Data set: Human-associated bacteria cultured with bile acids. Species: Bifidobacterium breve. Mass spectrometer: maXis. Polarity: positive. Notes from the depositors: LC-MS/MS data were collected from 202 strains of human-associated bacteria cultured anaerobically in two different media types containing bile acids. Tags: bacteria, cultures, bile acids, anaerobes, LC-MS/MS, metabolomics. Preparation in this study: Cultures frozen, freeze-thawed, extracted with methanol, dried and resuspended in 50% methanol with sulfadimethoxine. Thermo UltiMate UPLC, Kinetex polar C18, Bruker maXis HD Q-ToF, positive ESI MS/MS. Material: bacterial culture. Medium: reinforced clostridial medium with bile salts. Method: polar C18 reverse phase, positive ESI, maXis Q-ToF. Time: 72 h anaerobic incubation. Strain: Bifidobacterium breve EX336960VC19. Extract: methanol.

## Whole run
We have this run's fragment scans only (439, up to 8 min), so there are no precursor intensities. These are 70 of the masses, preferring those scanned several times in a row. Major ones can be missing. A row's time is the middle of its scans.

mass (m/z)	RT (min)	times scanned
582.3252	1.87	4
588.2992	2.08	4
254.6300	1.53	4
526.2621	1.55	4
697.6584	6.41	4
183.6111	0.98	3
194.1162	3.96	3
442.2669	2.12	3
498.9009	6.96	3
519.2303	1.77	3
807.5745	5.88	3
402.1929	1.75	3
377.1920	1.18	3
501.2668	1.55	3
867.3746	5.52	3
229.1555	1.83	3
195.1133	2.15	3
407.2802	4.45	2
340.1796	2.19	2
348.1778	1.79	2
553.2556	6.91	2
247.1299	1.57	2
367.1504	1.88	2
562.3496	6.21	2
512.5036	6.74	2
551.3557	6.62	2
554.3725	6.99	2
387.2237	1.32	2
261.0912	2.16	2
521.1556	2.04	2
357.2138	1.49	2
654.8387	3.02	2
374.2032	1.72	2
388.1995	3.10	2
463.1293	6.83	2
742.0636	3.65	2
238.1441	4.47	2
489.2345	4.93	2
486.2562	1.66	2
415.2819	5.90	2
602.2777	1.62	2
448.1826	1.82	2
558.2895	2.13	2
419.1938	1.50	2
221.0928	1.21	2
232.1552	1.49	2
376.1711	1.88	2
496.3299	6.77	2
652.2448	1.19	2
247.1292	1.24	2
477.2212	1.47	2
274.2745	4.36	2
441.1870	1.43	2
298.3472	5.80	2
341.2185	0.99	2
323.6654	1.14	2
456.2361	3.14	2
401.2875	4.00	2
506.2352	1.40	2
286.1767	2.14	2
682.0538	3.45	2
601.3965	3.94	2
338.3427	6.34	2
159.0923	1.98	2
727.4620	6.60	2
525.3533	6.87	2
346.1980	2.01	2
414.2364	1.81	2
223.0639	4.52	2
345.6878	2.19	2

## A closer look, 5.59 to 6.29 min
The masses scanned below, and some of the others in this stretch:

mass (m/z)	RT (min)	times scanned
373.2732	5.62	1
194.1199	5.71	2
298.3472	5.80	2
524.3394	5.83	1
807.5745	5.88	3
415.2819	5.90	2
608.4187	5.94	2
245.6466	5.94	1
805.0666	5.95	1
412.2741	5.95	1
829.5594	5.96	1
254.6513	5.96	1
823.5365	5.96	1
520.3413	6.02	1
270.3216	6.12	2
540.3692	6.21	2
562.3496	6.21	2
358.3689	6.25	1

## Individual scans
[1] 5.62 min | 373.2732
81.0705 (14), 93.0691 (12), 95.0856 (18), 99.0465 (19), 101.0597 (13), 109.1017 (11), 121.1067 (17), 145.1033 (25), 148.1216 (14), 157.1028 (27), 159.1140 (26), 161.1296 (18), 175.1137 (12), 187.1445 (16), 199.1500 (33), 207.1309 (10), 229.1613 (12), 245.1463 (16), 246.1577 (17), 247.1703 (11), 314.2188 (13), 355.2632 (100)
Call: Ion formula C24H37O3+; adduct and structure open. Much of the strong signal is not assigned to this ion.

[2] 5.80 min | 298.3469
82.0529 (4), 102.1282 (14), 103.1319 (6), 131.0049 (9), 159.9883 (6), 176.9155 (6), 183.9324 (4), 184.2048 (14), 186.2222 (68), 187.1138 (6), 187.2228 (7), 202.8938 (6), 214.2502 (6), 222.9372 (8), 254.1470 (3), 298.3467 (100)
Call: Ion formula C20H44N+; adduct and structure open. Confidence 0.99. Likely class: Organonitrogen compounds.
Peak formulas, by exact mass: 298.3467: C20H44N+ (precursor); 186.2222: C12H28N+ loss of C8H16; 184.2048: C12H26N+ loss of C8H18; 102.1282: C6H16N+ loss of C14H28

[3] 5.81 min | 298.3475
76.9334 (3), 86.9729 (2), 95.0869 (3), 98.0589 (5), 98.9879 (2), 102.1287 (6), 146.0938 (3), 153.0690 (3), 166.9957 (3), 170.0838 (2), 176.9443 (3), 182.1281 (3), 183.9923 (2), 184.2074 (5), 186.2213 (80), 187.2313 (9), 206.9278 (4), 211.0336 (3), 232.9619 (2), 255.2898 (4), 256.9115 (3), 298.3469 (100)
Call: Ion formula C20H44N+; adduct and structure open. A better scan would help confirm this. Confidence 0.96.
Peak formulas, by exact mass: 298.3469: C20H44N+ (precursor); 186.2213: C12H28N+ loss of C8H16; 102.1287: C6H16N+ loss of C14H28

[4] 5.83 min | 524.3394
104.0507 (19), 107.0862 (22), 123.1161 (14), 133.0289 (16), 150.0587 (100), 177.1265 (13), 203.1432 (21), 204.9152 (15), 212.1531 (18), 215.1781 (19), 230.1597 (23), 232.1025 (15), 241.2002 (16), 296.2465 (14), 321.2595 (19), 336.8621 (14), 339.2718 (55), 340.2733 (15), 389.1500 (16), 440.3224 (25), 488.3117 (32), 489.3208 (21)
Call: [M+H]+ of C29H49NO5S; a weak lead is Met-DCA, CSCCC(NC(=O)CCC(C)C1CCC2C3CCC4CC(O)CCC4(C)C3CC(O)C12C)C(=O)O or something close to it.

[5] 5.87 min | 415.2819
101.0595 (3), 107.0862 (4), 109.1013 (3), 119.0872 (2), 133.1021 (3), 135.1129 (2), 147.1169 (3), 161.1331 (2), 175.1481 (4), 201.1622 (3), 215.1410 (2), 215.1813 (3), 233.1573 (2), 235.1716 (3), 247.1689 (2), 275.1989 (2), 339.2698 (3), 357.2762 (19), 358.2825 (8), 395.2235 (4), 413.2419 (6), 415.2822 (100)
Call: [M+Na]+ of C24H40O4; a weak lead is Deoxycholic acid, CC(CCC(=O)O)C1CCC2C3CCC4CC(O)CCC4(C)C3CC(O)C12C or something close to it. Confidence 0.56. Likely class: Steroids and steroid derivatives.
Chance of each structure for C24H40O4 [M+Na]+: Deoxycholic acid, CC(CCC(=O)O)C1CCC2C3CCC4CC(O)CCC4(C)C3CC(O)C12C 0.09; ChenoDeoxyCholic acid, CC(CCC(=O)O)C1CCC2C3C(O)CC4CC(O)CCC4(C)C3CCC12C 0.04; Hyodeoxycholic acid, CC(CCC(=O)O)C1CCC2C3CC(O)C4CC(O)CCC4(C)C3CCC12C 0.04; none of these 0.83
Peak formulas, by exact mass: 415.2822: C24H40NaO4+ (precursor); 357.2762: C22H38NaO2+ loss of C2H2O2; 339.2698: C24H35O+; 247.1689: C16H23O2+ loss of C8H17NaO2; 215.1410: C13H20NaO+; 175.1481: C13H19+; 161.1331: C12H17+; 147.1169: C11H15+; 133.1021: C10H13+; 109.1013: C8H13+; 107.0862: C8H11+; 101.0595: C5H9O2+

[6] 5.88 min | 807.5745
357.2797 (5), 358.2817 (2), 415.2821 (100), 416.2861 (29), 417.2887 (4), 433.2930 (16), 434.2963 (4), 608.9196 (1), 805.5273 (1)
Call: Elutes with scan 5, and together they fit one molecule, C24H40O4, as [M+Na]+ there and [2M+Na]+ here. That would make the ion C48H80NaO8+.
Peak formulas, by exact mass: 357.2797: C24H37O2+

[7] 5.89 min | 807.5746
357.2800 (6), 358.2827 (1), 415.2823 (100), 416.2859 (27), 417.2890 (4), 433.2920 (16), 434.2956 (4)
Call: Comes out with scan 5, and together they fit one molecule, C24H40O4, as [M+Na]+ there and [2M+Na]+ here. That would make the ion C48H80NaO8+.
Peak formulas, by exact mass: 433.2920: C24H42NaO5+; 357.2800: C24H37O2+

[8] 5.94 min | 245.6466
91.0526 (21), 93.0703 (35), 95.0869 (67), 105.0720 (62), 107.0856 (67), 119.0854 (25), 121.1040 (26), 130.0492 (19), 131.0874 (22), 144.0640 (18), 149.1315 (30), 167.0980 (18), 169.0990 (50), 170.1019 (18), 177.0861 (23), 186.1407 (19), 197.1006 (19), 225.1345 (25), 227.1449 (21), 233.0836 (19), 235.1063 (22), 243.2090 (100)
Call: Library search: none. No formula scored well.

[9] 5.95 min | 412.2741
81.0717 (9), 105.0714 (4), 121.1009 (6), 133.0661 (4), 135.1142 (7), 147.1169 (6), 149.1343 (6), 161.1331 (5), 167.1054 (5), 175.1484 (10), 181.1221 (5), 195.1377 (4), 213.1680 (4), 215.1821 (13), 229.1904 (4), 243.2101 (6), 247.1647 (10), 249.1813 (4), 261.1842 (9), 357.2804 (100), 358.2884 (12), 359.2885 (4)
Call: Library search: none. No formula scored well. Low-mass fragments fit 147.1169 C11H15+, 121.1009 C9H13+.

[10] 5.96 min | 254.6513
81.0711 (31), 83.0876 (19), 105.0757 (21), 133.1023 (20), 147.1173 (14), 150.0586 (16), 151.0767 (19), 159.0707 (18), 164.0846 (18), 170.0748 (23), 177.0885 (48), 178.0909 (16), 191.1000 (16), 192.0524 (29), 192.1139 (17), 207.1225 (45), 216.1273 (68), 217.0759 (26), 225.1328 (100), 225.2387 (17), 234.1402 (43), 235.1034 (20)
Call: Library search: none. No formula scored well.

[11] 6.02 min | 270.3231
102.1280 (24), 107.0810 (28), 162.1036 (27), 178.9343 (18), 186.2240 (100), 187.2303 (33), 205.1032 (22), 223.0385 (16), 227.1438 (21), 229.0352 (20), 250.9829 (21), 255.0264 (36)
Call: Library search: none. No formula scored well.

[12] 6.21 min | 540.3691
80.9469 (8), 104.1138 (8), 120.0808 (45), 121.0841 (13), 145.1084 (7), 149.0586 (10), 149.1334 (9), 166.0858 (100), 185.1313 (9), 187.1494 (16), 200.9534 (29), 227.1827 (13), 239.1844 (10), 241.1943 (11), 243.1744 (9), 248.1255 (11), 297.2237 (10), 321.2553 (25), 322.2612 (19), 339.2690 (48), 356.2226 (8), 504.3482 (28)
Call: [M+H]+ of C33H49NO5; probably Phenylalanine conjugated chenodeoxycholic acid, CC(CCC(=O)NC(Cc1ccccc1)C(=O)O)C1CCC2C3C(O)CC4CC(O)CCC4(C)C3CCC12C or a near isomer. Confidence 0.74. Likely class: Steroids and steroid derivatives.
Chance of each structure for C33H49NO5 [M+H]+: Phenylalanine conjugated chenodeoxycholic acid, CC(CCC(=O)NC(Cc1ccccc1)C(=O)O)C1CCC2C3C(O)CC4CC(O)CCC4(C)C3CCC12C 0.23; Phe-DCA, CC(CCC(=O)NC(Cc1ccccc1)C(=O)O)C1CCC2C3CCC4CC(O)CCC4(C)C3CC(O)C12C 0.06; COC(=O)C(NC(=O)CCC(C)C1CCC2C3CCC4CC(O)CCC4(C)C3CC(O)C12C)c1ccccc1 0.05; none of these 0.66
Peak formulas, by exact mass: 504.3482: C33H46NO3+ loss of 2 H2O; 356.2226: C22H30NO3+ loss of C11H20O2; 339.2690: C24H35O+; 243.1744: C17H23O+; 241.1943: C18H25+; 166.0858: C9H12NO2+; 149.1334: C11H17+; 120.0808: C8H10N+

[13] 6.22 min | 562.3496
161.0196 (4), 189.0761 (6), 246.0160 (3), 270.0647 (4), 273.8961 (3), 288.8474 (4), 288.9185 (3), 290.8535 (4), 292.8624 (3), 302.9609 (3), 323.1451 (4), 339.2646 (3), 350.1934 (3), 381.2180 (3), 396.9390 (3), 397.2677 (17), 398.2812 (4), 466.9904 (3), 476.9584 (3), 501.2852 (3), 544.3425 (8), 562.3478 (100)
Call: Comes out with scan 12, and together they fit one molecule, C33H49NO5, as [M+H]+ there and [M+Na]+ here. The ion is then C33H49NNaO5+.

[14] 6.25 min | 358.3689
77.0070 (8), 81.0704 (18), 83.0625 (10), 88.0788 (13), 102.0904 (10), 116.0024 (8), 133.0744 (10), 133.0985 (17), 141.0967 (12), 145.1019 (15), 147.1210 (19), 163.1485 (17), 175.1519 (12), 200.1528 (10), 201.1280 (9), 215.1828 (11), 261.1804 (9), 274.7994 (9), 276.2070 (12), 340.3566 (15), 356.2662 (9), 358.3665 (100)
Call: Ion formula probably C22H48NO2+.

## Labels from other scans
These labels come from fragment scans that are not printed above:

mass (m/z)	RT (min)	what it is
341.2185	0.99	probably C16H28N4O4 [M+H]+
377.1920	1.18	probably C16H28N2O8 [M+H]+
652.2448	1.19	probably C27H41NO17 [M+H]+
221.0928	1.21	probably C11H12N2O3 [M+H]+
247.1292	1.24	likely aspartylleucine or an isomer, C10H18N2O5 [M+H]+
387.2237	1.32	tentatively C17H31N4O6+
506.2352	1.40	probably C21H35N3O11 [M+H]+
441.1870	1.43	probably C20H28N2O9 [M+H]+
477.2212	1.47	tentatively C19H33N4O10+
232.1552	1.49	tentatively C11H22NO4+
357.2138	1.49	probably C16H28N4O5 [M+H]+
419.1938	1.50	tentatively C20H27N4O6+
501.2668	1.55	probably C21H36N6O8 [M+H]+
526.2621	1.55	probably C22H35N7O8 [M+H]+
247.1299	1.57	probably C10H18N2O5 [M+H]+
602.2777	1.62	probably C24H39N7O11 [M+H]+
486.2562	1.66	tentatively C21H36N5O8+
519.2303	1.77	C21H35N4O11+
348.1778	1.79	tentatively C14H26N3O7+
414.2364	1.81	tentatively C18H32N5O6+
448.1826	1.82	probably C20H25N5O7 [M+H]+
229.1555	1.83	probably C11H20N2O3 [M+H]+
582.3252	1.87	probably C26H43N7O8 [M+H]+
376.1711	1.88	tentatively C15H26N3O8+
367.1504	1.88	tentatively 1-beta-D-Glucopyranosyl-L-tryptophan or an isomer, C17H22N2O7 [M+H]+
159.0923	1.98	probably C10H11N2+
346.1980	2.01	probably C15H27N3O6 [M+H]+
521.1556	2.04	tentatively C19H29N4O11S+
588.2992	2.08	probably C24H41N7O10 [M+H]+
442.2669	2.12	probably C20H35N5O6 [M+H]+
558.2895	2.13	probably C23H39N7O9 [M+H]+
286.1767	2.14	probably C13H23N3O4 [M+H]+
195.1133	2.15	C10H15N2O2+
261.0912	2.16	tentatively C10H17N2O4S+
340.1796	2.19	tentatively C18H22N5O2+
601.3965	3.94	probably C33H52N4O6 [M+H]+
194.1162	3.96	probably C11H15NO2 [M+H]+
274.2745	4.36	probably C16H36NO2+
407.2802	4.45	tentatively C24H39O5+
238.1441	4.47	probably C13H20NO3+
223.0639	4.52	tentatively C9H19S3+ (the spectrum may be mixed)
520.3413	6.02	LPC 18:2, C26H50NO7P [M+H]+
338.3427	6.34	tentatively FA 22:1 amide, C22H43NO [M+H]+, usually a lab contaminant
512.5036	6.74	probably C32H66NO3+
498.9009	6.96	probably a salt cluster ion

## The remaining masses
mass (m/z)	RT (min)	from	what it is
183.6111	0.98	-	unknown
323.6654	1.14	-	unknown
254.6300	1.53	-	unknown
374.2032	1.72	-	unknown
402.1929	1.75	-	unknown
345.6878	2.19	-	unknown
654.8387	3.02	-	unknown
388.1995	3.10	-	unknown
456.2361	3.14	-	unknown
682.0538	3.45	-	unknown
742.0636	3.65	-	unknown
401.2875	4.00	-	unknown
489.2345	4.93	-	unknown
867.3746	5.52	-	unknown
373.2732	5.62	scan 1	probably C24H37O3+ (the spectrum may be mixed)
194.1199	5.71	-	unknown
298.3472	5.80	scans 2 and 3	C20H44N+
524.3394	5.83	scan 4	tentatively Met-DCA or an isomer, C29H49NO5S [M+H]+
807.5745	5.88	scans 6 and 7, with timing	probably [2M+Na]+ of the molecule that gives 415.2819 (tentatively Deoxycholic acid or an isomer)
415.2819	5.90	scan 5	tentatively Deoxycholic acid or an isomer, C24H40O4 [M+Na]+
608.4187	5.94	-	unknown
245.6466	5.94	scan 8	unknown
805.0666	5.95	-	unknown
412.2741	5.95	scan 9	unknown
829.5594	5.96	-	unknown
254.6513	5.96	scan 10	unknown
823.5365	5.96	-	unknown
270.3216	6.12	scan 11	unknown
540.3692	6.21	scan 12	likely Phenylalanine conjugated chenodeoxycholic acid or an isomer, C33H49NO5 [M+H]+
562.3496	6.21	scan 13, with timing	probably [M+Na]+ of the molecule that gives 540.3692 (C33H49NO5)
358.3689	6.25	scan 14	tentatively C22H48NO2+
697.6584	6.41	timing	probably [2M+Na]+ of the molecule that gives 338.3427 (tentatively FA 22:1 amide), usually a lab contaminant
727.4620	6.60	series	probably an ethoxylated polymer, one of a series 44.026 Da apart in neutral mass
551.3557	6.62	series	probably an ethoxylated polymer, one of a series 44.026 Da apart in neutral mass
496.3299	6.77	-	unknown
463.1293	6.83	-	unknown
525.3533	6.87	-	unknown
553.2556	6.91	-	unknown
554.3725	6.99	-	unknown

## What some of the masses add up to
- At 5.90 min, 2 masses probably come from one molecule, tentatively Deoxycholic acid or an isomer (C24H40O4): 415.2819 [M+Na]+ and 807.5745 [2M+Na]+.
- At 6.21 min, 2 masses probably come from one molecule, likely Phenylalanine conjugated chenodeoxycholic acid or an isomer (C33H49NO5): 540.3692 [M+H]+ and 562.3496 [M+Na]+.
- At 6.34 min, 2 masses probably come from one molecule, tentatively FA 22:1 amide (C22H43NO), usually a lab contaminant: 338.3427 [M+H]+ and 697.6584 [2M+Na]+.